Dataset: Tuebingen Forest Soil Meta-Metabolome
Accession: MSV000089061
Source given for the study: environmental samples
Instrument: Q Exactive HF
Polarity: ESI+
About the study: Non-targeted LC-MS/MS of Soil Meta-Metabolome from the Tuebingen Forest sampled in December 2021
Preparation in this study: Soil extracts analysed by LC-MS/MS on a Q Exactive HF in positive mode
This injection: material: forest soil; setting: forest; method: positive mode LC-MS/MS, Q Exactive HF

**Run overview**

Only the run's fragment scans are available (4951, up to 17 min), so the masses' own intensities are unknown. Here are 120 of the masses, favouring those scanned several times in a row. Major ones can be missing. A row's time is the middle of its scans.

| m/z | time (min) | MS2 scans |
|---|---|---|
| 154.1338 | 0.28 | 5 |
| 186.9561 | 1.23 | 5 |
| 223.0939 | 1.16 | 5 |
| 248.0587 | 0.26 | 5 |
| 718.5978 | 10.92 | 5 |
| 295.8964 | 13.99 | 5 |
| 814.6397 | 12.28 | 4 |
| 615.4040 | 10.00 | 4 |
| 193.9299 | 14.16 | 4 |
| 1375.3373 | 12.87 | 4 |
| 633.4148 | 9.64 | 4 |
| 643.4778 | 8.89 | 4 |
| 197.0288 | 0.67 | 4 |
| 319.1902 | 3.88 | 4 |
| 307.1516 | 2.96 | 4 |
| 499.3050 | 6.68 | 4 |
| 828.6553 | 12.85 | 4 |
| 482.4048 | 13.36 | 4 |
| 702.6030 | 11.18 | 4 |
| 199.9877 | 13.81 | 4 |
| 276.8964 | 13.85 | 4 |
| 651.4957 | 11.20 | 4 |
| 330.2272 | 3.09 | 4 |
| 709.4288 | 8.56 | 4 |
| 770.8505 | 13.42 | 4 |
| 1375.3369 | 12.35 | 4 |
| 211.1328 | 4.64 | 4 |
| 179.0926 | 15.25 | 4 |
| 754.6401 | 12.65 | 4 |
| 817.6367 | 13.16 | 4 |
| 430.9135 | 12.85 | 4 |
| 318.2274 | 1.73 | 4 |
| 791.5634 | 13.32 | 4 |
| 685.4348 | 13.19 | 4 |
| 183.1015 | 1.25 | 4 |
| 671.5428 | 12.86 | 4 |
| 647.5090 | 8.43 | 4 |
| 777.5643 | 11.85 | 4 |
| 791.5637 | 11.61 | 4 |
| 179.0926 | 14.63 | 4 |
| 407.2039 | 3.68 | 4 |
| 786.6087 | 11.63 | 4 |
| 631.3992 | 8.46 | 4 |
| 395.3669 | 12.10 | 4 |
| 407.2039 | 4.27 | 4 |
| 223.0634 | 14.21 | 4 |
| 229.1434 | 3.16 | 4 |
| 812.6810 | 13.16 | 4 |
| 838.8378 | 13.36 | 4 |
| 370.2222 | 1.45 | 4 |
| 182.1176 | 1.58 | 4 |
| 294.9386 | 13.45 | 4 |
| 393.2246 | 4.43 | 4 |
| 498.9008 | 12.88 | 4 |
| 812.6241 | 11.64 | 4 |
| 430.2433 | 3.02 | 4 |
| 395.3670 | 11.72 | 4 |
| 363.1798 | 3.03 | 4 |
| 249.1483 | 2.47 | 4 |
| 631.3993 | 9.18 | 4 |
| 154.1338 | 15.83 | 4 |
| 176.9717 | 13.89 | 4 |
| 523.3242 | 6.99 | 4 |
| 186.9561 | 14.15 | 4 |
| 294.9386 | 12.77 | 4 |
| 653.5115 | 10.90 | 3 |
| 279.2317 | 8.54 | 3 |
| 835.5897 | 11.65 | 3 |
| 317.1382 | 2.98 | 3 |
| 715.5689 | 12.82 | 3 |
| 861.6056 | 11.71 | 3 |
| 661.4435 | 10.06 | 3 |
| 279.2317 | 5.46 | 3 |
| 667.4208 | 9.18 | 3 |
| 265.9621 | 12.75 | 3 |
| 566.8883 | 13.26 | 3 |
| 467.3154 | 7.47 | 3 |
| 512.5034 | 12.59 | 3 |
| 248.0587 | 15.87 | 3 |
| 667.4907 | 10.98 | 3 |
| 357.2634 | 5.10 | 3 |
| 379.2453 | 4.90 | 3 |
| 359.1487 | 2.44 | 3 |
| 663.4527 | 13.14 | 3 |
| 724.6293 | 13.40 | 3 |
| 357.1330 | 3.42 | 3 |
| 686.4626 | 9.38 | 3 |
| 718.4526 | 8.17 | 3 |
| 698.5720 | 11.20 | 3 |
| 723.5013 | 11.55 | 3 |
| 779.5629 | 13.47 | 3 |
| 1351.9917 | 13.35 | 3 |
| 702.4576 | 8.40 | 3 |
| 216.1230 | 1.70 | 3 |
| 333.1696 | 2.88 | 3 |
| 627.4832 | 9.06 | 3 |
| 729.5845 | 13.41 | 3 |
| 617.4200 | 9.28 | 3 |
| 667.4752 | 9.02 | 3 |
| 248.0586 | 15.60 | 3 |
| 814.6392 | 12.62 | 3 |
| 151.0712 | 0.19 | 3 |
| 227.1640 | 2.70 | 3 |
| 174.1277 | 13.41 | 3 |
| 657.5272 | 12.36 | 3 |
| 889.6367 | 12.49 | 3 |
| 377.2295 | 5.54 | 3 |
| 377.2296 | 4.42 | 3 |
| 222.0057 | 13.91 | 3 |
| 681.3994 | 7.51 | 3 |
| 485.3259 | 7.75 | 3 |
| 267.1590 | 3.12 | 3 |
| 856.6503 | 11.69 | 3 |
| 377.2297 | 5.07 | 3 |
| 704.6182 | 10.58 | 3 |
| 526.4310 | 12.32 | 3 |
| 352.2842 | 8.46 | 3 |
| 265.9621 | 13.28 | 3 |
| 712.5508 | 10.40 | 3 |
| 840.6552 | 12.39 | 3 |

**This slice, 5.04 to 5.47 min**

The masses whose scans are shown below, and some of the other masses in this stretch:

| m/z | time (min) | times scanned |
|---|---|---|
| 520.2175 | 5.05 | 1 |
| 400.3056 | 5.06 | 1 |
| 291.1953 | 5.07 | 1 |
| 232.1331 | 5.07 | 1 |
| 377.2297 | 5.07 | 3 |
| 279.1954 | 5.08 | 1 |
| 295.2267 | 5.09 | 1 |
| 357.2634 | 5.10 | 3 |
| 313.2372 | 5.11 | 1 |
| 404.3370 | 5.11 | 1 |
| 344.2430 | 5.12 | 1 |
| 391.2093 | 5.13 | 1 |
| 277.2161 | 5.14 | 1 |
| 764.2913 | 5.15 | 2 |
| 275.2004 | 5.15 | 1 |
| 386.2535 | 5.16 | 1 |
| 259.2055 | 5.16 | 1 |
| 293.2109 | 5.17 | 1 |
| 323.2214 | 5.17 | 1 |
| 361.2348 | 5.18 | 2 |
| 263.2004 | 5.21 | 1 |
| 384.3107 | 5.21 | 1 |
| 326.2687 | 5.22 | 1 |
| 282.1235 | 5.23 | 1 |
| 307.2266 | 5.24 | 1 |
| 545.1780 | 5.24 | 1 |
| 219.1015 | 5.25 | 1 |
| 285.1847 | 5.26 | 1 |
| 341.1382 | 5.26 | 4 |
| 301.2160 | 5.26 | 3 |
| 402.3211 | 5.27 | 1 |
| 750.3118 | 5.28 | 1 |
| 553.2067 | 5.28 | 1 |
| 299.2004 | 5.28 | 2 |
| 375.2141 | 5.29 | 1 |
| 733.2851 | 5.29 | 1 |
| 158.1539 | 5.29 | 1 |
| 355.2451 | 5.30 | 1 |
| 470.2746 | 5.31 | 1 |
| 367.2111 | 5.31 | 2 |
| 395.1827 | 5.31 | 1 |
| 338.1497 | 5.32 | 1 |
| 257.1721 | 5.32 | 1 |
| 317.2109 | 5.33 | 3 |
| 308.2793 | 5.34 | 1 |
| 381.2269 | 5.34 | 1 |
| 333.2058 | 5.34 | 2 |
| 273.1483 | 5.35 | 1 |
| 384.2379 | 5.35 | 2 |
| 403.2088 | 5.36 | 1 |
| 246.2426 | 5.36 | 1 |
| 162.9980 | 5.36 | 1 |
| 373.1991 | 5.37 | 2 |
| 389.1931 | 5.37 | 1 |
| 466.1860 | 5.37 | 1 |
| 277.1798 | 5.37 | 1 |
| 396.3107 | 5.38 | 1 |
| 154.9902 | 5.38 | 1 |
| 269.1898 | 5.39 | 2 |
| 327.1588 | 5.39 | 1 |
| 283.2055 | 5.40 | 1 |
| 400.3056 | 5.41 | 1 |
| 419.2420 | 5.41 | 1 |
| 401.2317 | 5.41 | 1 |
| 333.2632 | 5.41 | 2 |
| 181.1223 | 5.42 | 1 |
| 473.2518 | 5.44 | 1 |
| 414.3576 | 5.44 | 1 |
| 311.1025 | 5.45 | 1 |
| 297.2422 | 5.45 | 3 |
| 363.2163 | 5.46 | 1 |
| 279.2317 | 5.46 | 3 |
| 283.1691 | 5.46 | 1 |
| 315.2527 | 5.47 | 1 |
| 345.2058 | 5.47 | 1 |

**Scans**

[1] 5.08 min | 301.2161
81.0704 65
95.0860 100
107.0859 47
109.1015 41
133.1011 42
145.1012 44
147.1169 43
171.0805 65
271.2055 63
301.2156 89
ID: Ion formula C20H29O2+; adduct and structure open.
Peak formulas, by exact mass:
- 301.2156 C20H29O2+ (precursor)
- 271.2055 C19H27O+ (CH2O lost)
- 171.0805 C12H11O+
- 109.1015 C8H13+
- 107.0859 C8H11+
- 95.0860 C7H11+
- 81.0704 C6H9+

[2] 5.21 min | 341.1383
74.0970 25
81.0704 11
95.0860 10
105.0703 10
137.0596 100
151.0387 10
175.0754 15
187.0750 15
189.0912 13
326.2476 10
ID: Ion formula C20H21O5+; adduct and structure open.
Peak formulas, by exact mass:
- 189.0912 C12H13O2+
- 187.0750 C12H11O2+
- 175.0754 C11H11O2+
- 151.0387 C8H7O3+
- 137.0596 C8H9O2+
- 105.0703 C8H9+
- 95.0860 C7H11+
- 81.0704 C6H9+

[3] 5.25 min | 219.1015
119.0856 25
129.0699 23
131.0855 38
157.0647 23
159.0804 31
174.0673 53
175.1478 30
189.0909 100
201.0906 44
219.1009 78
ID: Ion formula C13H15O3+; adduct and structure open.
Peak formulas, by exact mass:
- 219.1009 C13H15O3+ (precursor)
- 201.0906 C13H13O2+ (H2O lost)
- 189.0909 C12H13O2+ (CH2O lost)
- 174.0673 C11H10O2+•
- 159.0804 C11H11O+ (C2H4O2 lost)
- 157.0647 C11H9O+ (C2H6O2 lost)
- 129.0699 C10H9+ (C3H6O3 lost)
- 119.0856 C9H11+

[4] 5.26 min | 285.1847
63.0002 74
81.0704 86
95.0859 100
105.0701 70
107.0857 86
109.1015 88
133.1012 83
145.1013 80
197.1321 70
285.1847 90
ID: Ion formula C19H25O2+; adduct and structure open.
Peak formulas, by exact mass:
- 285.1847 C19H25O2+ (precursor)
- 197.1321 C15H17+ (C4H8O2 lost)
- 109.1015 C8H13+
- 107.0857 C8H11+
- 105.0701 C8H9+
- 95.0859 C7H11+
- 81.0704 C6H9+

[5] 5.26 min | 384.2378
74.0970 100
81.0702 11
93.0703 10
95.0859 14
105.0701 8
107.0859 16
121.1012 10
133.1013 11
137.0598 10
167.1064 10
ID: Ion formula C20H34NO6+; adduct and structure open.
Peak formulas, by exact mass:
- 167.1064 C10H15O2+
- 137.0598 C8H9O2+
- 107.0859 C8H11+
- 105.0701 C8H9+
- 95.0859 C7H11+
- 93.0703 C7H9+
- 81.0702 C6H9+

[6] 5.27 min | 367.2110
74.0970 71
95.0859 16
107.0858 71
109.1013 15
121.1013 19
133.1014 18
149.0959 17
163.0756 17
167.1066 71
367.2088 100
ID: Fragments with one fitting formula: 109.1013 C8H13+, 107.0858 C8H11+, 95.0859 C7H11+. No formula scored well. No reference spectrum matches.

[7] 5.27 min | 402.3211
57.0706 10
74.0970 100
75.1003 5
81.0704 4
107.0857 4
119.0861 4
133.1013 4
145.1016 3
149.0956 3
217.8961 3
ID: Best ion formula, uncertain: C22H44NO5+.
Peak formulas, by exact mass:
- 107.0857 C8H11+
- 81.0704 C6H9+
- 74.0970 C4H12N+
- 57.0706 C4H9+

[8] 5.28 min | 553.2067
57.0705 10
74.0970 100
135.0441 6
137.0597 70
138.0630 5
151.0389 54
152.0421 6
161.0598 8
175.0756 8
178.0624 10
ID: Best ion formula, uncertain: C30H33O10+.
Peak formulas, by exact mass:
- 175.0756 C11H11O2+
- 161.0598 C10H9O2+
- 151.0389 C8H7O3+
- 137.0597 C8H9O2+
- 135.0441 C8H7O2+
- 57.0705 C4H9+

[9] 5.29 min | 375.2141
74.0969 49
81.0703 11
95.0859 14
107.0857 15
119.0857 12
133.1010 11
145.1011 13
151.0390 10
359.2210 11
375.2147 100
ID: C20H32NaO5+; most likely C20H32O5 as [M+Na]+. No structure assigned.
Peak formulas, by exact mass:
- 375.2147 C20H32NaO5+ (precursor)
- 151.0390 C8H7O3+
- 119.0857 C9H11+
- 107.0857 C8H11+
- 95.0859 C7H11+
- 81.0703 C6H9+

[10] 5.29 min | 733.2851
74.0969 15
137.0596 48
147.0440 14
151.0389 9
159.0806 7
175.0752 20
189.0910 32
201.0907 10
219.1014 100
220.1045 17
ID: Best ion formula, uncertain: C40H45O13+.
Peak formulas, by exact mass:
- 219.1014 C13H15O3+
- 201.0907 C13H13O2+
- 189.0910 C12H13O2+
- 175.0752 C11H11O2+
- 159.0806 C11H11O+
- 151.0389 C8H7O3+
- 147.0440 C9H7O2+
- 137.0596 C8H9O2+

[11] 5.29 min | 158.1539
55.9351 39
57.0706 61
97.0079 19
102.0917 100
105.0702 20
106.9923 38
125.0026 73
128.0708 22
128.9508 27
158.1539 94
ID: C9H20NO+; most likely C9H19NO as [M+H]+. No structure assigned.

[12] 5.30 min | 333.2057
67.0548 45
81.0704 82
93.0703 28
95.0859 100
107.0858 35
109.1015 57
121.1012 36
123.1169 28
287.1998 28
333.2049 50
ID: Ion formula C20H29O4+; adduct and structure open. This scan alone may not settle the call.
Peak formulas, by exact mass:
- 333.2049 C20H29O4+ (precursor)
- 109.1015 C8H13+
- 107.0858 C8H11+
- 95.0859 C7H11+
- 93.0703 C7H9+
- 81.0704 C6H9+
- 67.0548 C5H7+

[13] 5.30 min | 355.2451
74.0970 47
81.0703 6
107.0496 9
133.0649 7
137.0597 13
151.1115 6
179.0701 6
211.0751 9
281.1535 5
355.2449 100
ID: Ion formula C18H36NaO5+; adduct and structure open. This ion alone may not settle the call.

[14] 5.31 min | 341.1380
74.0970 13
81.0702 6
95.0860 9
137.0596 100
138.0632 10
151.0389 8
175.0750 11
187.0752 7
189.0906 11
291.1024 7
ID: Ion formula C20H21O5+; adduct and structure open.
Peak formulas, by exact mass:
- 291.1024 C19H15O3+
- 189.0906 C12H13O2+
- 187.0752 C12H11O2+
- 175.0750 C11H11O2+
- 151.0389 C8H7O3+
- 137.0596 C8H9O2+
- 95.0860 C7H11+
- 81.0702 C6H9+
Candidates, with the chance of each:
- pinoresinol, COc1cc(C2OCC3C(c4ccc(O)c(OC)c4)OCC23)ccc1O as [M+H-H2O]+: 0.23
- COc1cc(C2OCC3C(c4ccc5c(c4)CO5)OCC23)ccc1O as [M+H]+: 0.03
- something else: 0.74

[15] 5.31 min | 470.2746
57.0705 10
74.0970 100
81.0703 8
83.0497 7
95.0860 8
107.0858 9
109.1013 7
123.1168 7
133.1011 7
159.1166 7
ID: Best ion formula, uncertain: C24H40NO8+.
Peak formulas, by exact mass:
- 109.1013 C8H13+
- 107.0858 C8H11+
- 95.0860 C7H11+
- 83.0497 C5H7O+
- 81.0703 C6H9+
- 57.0705 C4H9+

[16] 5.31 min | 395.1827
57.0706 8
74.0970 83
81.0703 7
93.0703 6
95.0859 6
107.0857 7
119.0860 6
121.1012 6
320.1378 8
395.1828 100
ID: Best ion formula, uncertain: C22H28NaO5+. This ion alone may not settle the call.

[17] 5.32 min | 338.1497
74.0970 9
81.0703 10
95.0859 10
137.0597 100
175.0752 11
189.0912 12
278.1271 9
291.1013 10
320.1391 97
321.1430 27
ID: C19H20N3O3+; most likely C19H19N3O3 as [M+H]+. No structure assigned.
Peak formulas, by exact mass:
- 320.1391 C19H18N3O2+ (H2O lost)
- 189.0912 C12H13O2+
- 175.0752 C11H11O2+
- 137.0597 C8H9O2+
- 95.0859 C7H11+
- 81.0703 C6H9+
- 74.0970 C4H12N+

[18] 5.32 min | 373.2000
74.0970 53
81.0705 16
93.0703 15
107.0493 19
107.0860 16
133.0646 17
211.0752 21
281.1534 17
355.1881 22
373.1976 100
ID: C20H30NaO5+; most likely C20H30O5 as [M+Na]+. No structure assigned.
Peak formulas, by exact mass:
- 373.1976 C20H30NaO5+ (precursor)
- 355.1881 C20H28NaO4+ (H2O lost)
- 281.1534 C19H21O2+
- 133.0646 C9H9O+
- 107.0860 C8H11+
- 107.0493 C7H7O+
- 93.0703 C7H9+
- 81.0705 C6H9+

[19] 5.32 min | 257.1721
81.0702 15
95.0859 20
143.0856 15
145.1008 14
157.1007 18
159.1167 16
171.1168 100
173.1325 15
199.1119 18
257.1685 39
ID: No formula scored well. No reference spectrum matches.

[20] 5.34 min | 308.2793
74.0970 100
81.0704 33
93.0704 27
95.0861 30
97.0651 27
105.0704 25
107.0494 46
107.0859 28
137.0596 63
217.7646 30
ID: Fragments with one fitting formula: 107.0859 C8H11+, 107.0494 C7H7O+, 105.0704 C8H9+, 97.0651 C6H9O+, 93.0704 C7H9+, 81.0704 C6H9+. No formula scored well. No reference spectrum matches.

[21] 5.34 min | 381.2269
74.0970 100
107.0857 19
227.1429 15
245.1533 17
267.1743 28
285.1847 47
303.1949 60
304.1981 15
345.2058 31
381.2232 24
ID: C21H33O6+; most likely C21H32O6 as [M+H]+. No structure assigned.
Peak formulas, by exact mass:
- 381.2232 C21H33O6+ (precursor)
- 345.2058 C21H29O4+ (2 H2O lost)
- 303.1949 C19H27O3+ (C2H6O3 lost)
- 285.1847 C19H25O2+
- 267.1743 C19H23O+
- 245.1533 C16H21O2+
- 107.0857 C8H11+

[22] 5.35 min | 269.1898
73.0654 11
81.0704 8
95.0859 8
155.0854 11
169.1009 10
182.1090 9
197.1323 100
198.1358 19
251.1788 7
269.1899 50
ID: Ion formula C19H25O+; adduct and structure open.
Peak formulas, by exact mass:
- 269.1899 C19H25O+ (precursor)
- 251.1788 C19H23+ (H2O lost)
- 197.1323 C15H17+ (C4H8O lost)
- 169.1009 C13H13+
- 155.0854 C12H11+
- 95.0859 C7H11+
- 81.0704 C6H9+
- 73.0654 C4H9O+

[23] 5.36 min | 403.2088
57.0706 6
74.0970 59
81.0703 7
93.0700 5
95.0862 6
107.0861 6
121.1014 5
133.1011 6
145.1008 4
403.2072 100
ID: Elutes with scan 21, and the two masses fit one molecule, C21H32O6, as [M+H]+ there and [M+Na]+ here. Without that clue: Fragments with one fitting formula: 107.0861 C8H11+, 93.0700 C7H9+, 81.0703 C6H9+, 74.0970 C4H12N+. No formula scored well. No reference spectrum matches.

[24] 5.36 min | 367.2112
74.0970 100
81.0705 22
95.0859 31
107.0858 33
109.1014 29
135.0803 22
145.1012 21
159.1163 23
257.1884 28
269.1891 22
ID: C20H31O6+; most likely C20H30O6 as [M+H]+. No structure assigned.
Peak formulas, by exact mass:
- 135.0803 C9H11O+
- 109.1014 C8H13+
- 107.0858 C8H11+
- 95.0859 C7H11+
- 81.0705 C6H9+

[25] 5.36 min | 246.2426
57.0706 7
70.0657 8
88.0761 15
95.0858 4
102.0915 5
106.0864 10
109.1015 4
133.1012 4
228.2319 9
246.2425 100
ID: Ion formula C14H32NO2+; adduct and structure open.
Peak formulas, by exact mass:
- 246.2425 C14H32NO2+ (precursor)
- 228.2319 C14H30NO+ (H2O lost)
- 109.1015 C8H13+
- 95.0858 C7H11+
- 57.0706 C4H9+

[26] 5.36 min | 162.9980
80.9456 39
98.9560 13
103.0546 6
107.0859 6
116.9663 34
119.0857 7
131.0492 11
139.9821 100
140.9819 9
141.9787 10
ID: Reads as inorganic or metal-containing ion.

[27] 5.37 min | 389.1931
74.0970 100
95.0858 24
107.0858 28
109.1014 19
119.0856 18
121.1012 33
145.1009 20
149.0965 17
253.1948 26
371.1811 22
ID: Fragments with one fitting formula: 119.0856 C9H11+, 109.1014 C8H13+, 107.0858 C8H11+, 95.0858 C7H11+. No formula scored well. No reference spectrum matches.

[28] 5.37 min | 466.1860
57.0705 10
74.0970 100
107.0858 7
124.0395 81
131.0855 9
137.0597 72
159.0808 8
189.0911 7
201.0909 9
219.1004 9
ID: Fragments with one fitting formula: 124.0395 C6H6NO2+, 107.0858 C8H11+. No formula scored well. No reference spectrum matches.

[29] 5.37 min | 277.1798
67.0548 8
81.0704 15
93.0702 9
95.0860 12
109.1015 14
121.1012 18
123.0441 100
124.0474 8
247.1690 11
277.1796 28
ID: Ion formula C17H25O3+; adduct and structure open.
Peak formulas, by exact mass:
- 277.1796 C17H25O3+ (precursor)
- 247.1690 C16H23O2+ (CH2O lost)
- 123.0441 C7H7O2+
- 109.1015 C8H13+
- 95.0860 C7H11+
- 93.0702 C7H9+
- 81.0704 C6H9+
- 67.0548 C5H7+

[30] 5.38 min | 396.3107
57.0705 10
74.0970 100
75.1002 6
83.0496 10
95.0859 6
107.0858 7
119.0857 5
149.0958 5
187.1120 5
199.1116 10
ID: Ion formula C23H42NO4+; adduct and structure open.
Peak formulas, by exact mass:
- 199.1116 C14H15O+
- 187.1120 C13H15O+
- 119.0857 C9H11+
- 107.0858 C8H11+
- 95.0859 C7H11+
- 83.0496 C5H7O+
- 57.0705 C4H9+

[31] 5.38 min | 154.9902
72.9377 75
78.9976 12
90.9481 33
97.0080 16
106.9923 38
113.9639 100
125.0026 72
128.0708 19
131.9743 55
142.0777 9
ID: Reads as iron adduct ion (FeC4H7N2O+).

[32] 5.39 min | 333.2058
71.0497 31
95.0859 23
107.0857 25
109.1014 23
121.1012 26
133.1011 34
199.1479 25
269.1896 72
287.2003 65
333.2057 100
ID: Ion formula C20H29O4+; adduct and structure open.
Peak formulas, by exact mass:
- 333.2057 C20H29O4+ (precursor)
- 287.2003 C19H27O2+ (CH2O2 lost)
- 269.1896 C19H25O+ (CH2O2 + H2O lost)
- 199.1479 C15H19+
- 109.1014 C8H13+
- 107.0857 C8H11+
- 95.0859 C7H11+
- 71.0497 C4H7O+

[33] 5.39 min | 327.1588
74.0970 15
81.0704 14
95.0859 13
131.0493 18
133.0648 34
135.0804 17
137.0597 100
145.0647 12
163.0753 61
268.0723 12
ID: Ion formula C20H23O4+; adduct and structure open.
Peak formulas, by exact mass:
- 163.0753 C10H11O2+
- 145.0647 C10H9O+
- 137.0597 C8H9O2+
- 135.0804 C9H11O+
- 133.0648 C9H9O+
- 131.0493 C9H7O+
- 95.0859 C7H11+
- 81.0704 C6H9+

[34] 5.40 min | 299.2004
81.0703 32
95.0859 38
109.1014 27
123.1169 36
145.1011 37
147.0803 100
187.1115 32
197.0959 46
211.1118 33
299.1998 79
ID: Ion formula C20H27O2+; adduct and structure open.
Peak formulas, by exact mass:
- 299.1998 C20H27O2+ (precursor)
- 211.1118 C15H15O+ (C5H12O lost)
- 197.0959 C14H13O+
- 187.1115 C13H15O+
- 147.0803 C10H11O+
- 109.1014 C8H13+
- 95.0859 C7H11+
- 81.0703 C6H9+

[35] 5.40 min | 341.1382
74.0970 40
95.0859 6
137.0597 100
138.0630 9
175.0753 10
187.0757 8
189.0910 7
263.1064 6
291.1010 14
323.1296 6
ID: Ion formula C20H21O5+; adduct and structure open.
Peak formulas, by exact mass:
- 291.1010 C19H15O3+
- 263.1064 C18H15O2+ (C2H6O3 lost)
- 189.0910 C12H13O2+
- 187.0757 C12H11O2+
- 175.0753 C11H11O2+
- 137.0597 C8H9O2+
- 95.0859 C7H11+
Candidates, with the chance of each:
- pinoresinol, COc1cc(C2OCC3C(c4ccc(O)c(OC)c4)OCC23)ccc1O as [M+H-H2O]+: 0.23
- COc1cc(C2OCC3C(c4ccc5c(c4)CO5)OCC23)ccc1O as [M+H]+: 0.03
- something else: 0.74

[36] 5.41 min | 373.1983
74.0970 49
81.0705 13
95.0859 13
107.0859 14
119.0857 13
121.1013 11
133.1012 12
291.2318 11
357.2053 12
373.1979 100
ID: C20H30NaO5+; most likely C20H30O5 as [M+Na]+. No structure assigned.
Peak formulas, by exact mass:
- 373.1979 C20H30NaO5+ (precursor)
- 119.0857 C9H11+
- 107.0859 C8H11+
- 95.0859 C7H11+
- 81.0705 C6H9+

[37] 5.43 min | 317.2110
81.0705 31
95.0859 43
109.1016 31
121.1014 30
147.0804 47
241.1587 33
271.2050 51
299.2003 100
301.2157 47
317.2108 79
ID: Ion formula C20H29O3+; adduct and structure open.
Peak formulas, by exact mass:
- 317.2108 C20H29O3+ (precursor)
- 299.2003 C20H27O2+ (H2O lost)
- 271.2050 C19H27O+ (CH2O2 lost)
- 241.1587 C17H21O+ (C3H8O2 lost)
- 147.0804 C10H11O+
- 109.1016 C8H13+
- 95.0859 C7H11+
- 81.0705 C6H9+

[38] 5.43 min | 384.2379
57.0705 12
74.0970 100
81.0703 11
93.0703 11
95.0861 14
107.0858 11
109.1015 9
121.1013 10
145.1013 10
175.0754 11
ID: Ion formula C20H34NO6+; adduct and structure open.
Peak formulas, by exact mass:
- 175.0754 C11H11O2+
- 109.1015 C8H13+
- 107.0858 C8H11+
- 95.0861 C7H11+
- 93.0703 C7H9+
- 81.0703 C6H9+
- 57.0705 C4H9+

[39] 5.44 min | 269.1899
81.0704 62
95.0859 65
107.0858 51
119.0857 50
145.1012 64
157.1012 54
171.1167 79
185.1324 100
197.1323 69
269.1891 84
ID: Ion formula C19H25O+; adduct and structure open.
Peak formulas, by exact mass:
- 269.1891 C19H25O+ (precursor)
- 197.1323 C15H17+ (C4H8O lost)
- 185.1324 C14H17+ (C5H8O lost)
- 119.0857 C9H11+
- 107.0858 C8H11+
- 95.0859 C7H11+
- 81.0704 C6H9+

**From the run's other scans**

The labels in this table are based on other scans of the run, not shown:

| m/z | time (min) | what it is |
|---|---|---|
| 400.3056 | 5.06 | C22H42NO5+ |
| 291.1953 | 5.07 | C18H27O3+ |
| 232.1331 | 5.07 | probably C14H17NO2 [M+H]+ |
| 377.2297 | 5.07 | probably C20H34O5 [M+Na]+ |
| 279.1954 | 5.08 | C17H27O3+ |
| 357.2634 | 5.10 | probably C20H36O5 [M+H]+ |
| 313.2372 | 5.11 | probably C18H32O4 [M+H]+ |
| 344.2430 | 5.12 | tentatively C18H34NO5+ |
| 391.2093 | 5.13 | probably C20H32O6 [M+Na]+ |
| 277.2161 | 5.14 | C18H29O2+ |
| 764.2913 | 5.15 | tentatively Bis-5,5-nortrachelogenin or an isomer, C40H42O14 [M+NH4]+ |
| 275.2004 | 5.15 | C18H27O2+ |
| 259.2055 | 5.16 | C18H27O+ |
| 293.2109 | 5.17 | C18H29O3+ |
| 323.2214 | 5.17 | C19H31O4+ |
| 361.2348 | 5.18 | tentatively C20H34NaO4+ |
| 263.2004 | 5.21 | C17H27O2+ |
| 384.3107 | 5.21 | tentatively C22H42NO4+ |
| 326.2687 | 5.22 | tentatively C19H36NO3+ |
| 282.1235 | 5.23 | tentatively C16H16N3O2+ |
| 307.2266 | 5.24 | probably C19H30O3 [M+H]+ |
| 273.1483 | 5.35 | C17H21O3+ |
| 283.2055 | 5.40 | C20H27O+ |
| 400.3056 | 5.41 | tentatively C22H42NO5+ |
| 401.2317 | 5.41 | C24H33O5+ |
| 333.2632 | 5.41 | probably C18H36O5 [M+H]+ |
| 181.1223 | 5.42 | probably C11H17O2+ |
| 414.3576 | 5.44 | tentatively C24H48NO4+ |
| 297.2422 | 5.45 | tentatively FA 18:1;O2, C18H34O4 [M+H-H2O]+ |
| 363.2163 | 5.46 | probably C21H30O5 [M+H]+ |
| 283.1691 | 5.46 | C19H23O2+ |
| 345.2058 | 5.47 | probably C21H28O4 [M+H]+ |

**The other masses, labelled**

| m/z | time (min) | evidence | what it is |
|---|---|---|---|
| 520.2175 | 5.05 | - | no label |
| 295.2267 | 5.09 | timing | probably [M+H-H2O]+ of the molecule that gives 313.2372 (C18H32O4) |
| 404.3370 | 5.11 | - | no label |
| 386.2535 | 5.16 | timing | probably [M+NH4]+ of the molecule that gives 391.2093 (C20H32O6) |
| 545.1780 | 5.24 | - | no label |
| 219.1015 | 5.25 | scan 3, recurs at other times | C13H15O3+ (perhaps background, or a peak's tail) |
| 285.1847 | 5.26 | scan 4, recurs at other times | C19H25O2+ (perhaps background, or a peak's tail) |
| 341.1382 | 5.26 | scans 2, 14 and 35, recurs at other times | C20H21O5+ (perhaps background, or a peak's tail) |
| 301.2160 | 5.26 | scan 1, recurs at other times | C20H29O2+ (perhaps background, or a peak's tail) |
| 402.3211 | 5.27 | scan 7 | tentatively C22H44NO5+ |
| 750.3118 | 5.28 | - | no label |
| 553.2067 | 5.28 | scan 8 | tentatively C30H33O10+ |
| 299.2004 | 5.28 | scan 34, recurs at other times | C20H27O2+ (perhaps background, or a peak's tail) |
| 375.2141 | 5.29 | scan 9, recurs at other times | probably C20H32O5 [M+Na]+ (perhaps background, or a peak's tail) |
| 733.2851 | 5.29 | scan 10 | tentatively C40H45O13+ |
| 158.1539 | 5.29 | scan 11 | probably C9H19NO [M+H]+ |
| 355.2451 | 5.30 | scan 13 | probably C18H36NaO5+ |
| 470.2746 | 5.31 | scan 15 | tentatively C24H40NO8+ |
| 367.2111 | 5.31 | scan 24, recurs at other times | probably C20H30O6 [M+H]+ (perhaps background, or a peak's tail) |
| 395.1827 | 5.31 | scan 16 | tentatively C22H28NaO5+ |
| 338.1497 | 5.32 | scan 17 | probably C19H19N3O3 [M+H]+ |
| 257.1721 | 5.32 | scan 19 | no label |
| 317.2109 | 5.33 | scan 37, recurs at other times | C20H29O3+ (perhaps background, or a peak's tail) |
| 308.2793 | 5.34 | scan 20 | no label |
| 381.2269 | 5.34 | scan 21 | probably C21H32O6 [M+H]+ |
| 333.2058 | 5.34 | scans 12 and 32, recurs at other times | probably C20H29O4+ (perhaps background, or a peak's tail) |
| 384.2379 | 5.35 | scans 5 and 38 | C20H34NO6+ |
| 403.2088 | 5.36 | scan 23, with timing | probably [M+Na]+ of the molecule that gives 381.2269 (C21H32O6) |
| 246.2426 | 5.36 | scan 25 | C14H32NO2+ |
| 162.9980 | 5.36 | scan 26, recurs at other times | probably an inorganic or metal-containing ion (perhaps background, or a peak's tail) |
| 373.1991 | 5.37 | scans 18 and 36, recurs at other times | probably C20H30O5 [M+Na]+ (perhaps background, or a peak's tail) |
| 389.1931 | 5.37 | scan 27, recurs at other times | no label (perhaps background, or a peak's tail) |
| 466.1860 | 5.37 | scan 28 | no label |
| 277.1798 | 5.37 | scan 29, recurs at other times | C17H25O3+ (perhaps background, or a peak's tail) |
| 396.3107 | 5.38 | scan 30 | C23H42NO4+ |
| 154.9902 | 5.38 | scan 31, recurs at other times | probably an iron adduct ion (perhaps background, or a peak's tail) |
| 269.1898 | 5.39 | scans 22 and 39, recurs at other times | C19H25O+ (perhaps background, or a peak's tail) |
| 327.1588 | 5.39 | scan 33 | C20H23O4+ |
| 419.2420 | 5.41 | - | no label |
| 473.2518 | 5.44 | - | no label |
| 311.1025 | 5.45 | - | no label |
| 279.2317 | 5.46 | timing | probably [M+H-2H2O]+ of the molecule that gives 297.2422 (tentatively FA 18:1;O2) |
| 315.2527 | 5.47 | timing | probably [M+H]+ of the molecule that gives 297.2422 (tentatively FA 18:1;O2) |

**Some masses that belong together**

- At 5.11 min, 2 masses probably come from one molecule, C18H32O4: 313.2372 [M+H]+ and 295.2267 [M+H-H2O]+.
- At 5.13 min, 2 masses probably come from one molecule, C20H32O6: 391.2093 [M+Na]+ and 386.2535 [M+NH4]+.
- At 5.34 min, 2 masses probably come from one molecule, C21H32O6: 381.2269 [M+H]+ and 403.2088 [M+Na]+.
- At 5.45 min, 3 masses probably come from one molecule, tentatively FA 18:1;O2 (C18H34O4): 297.2422 [M+H-H2O]+, 315.2527 [M+H]+ and 279.2317 [M+H-2H2O]+.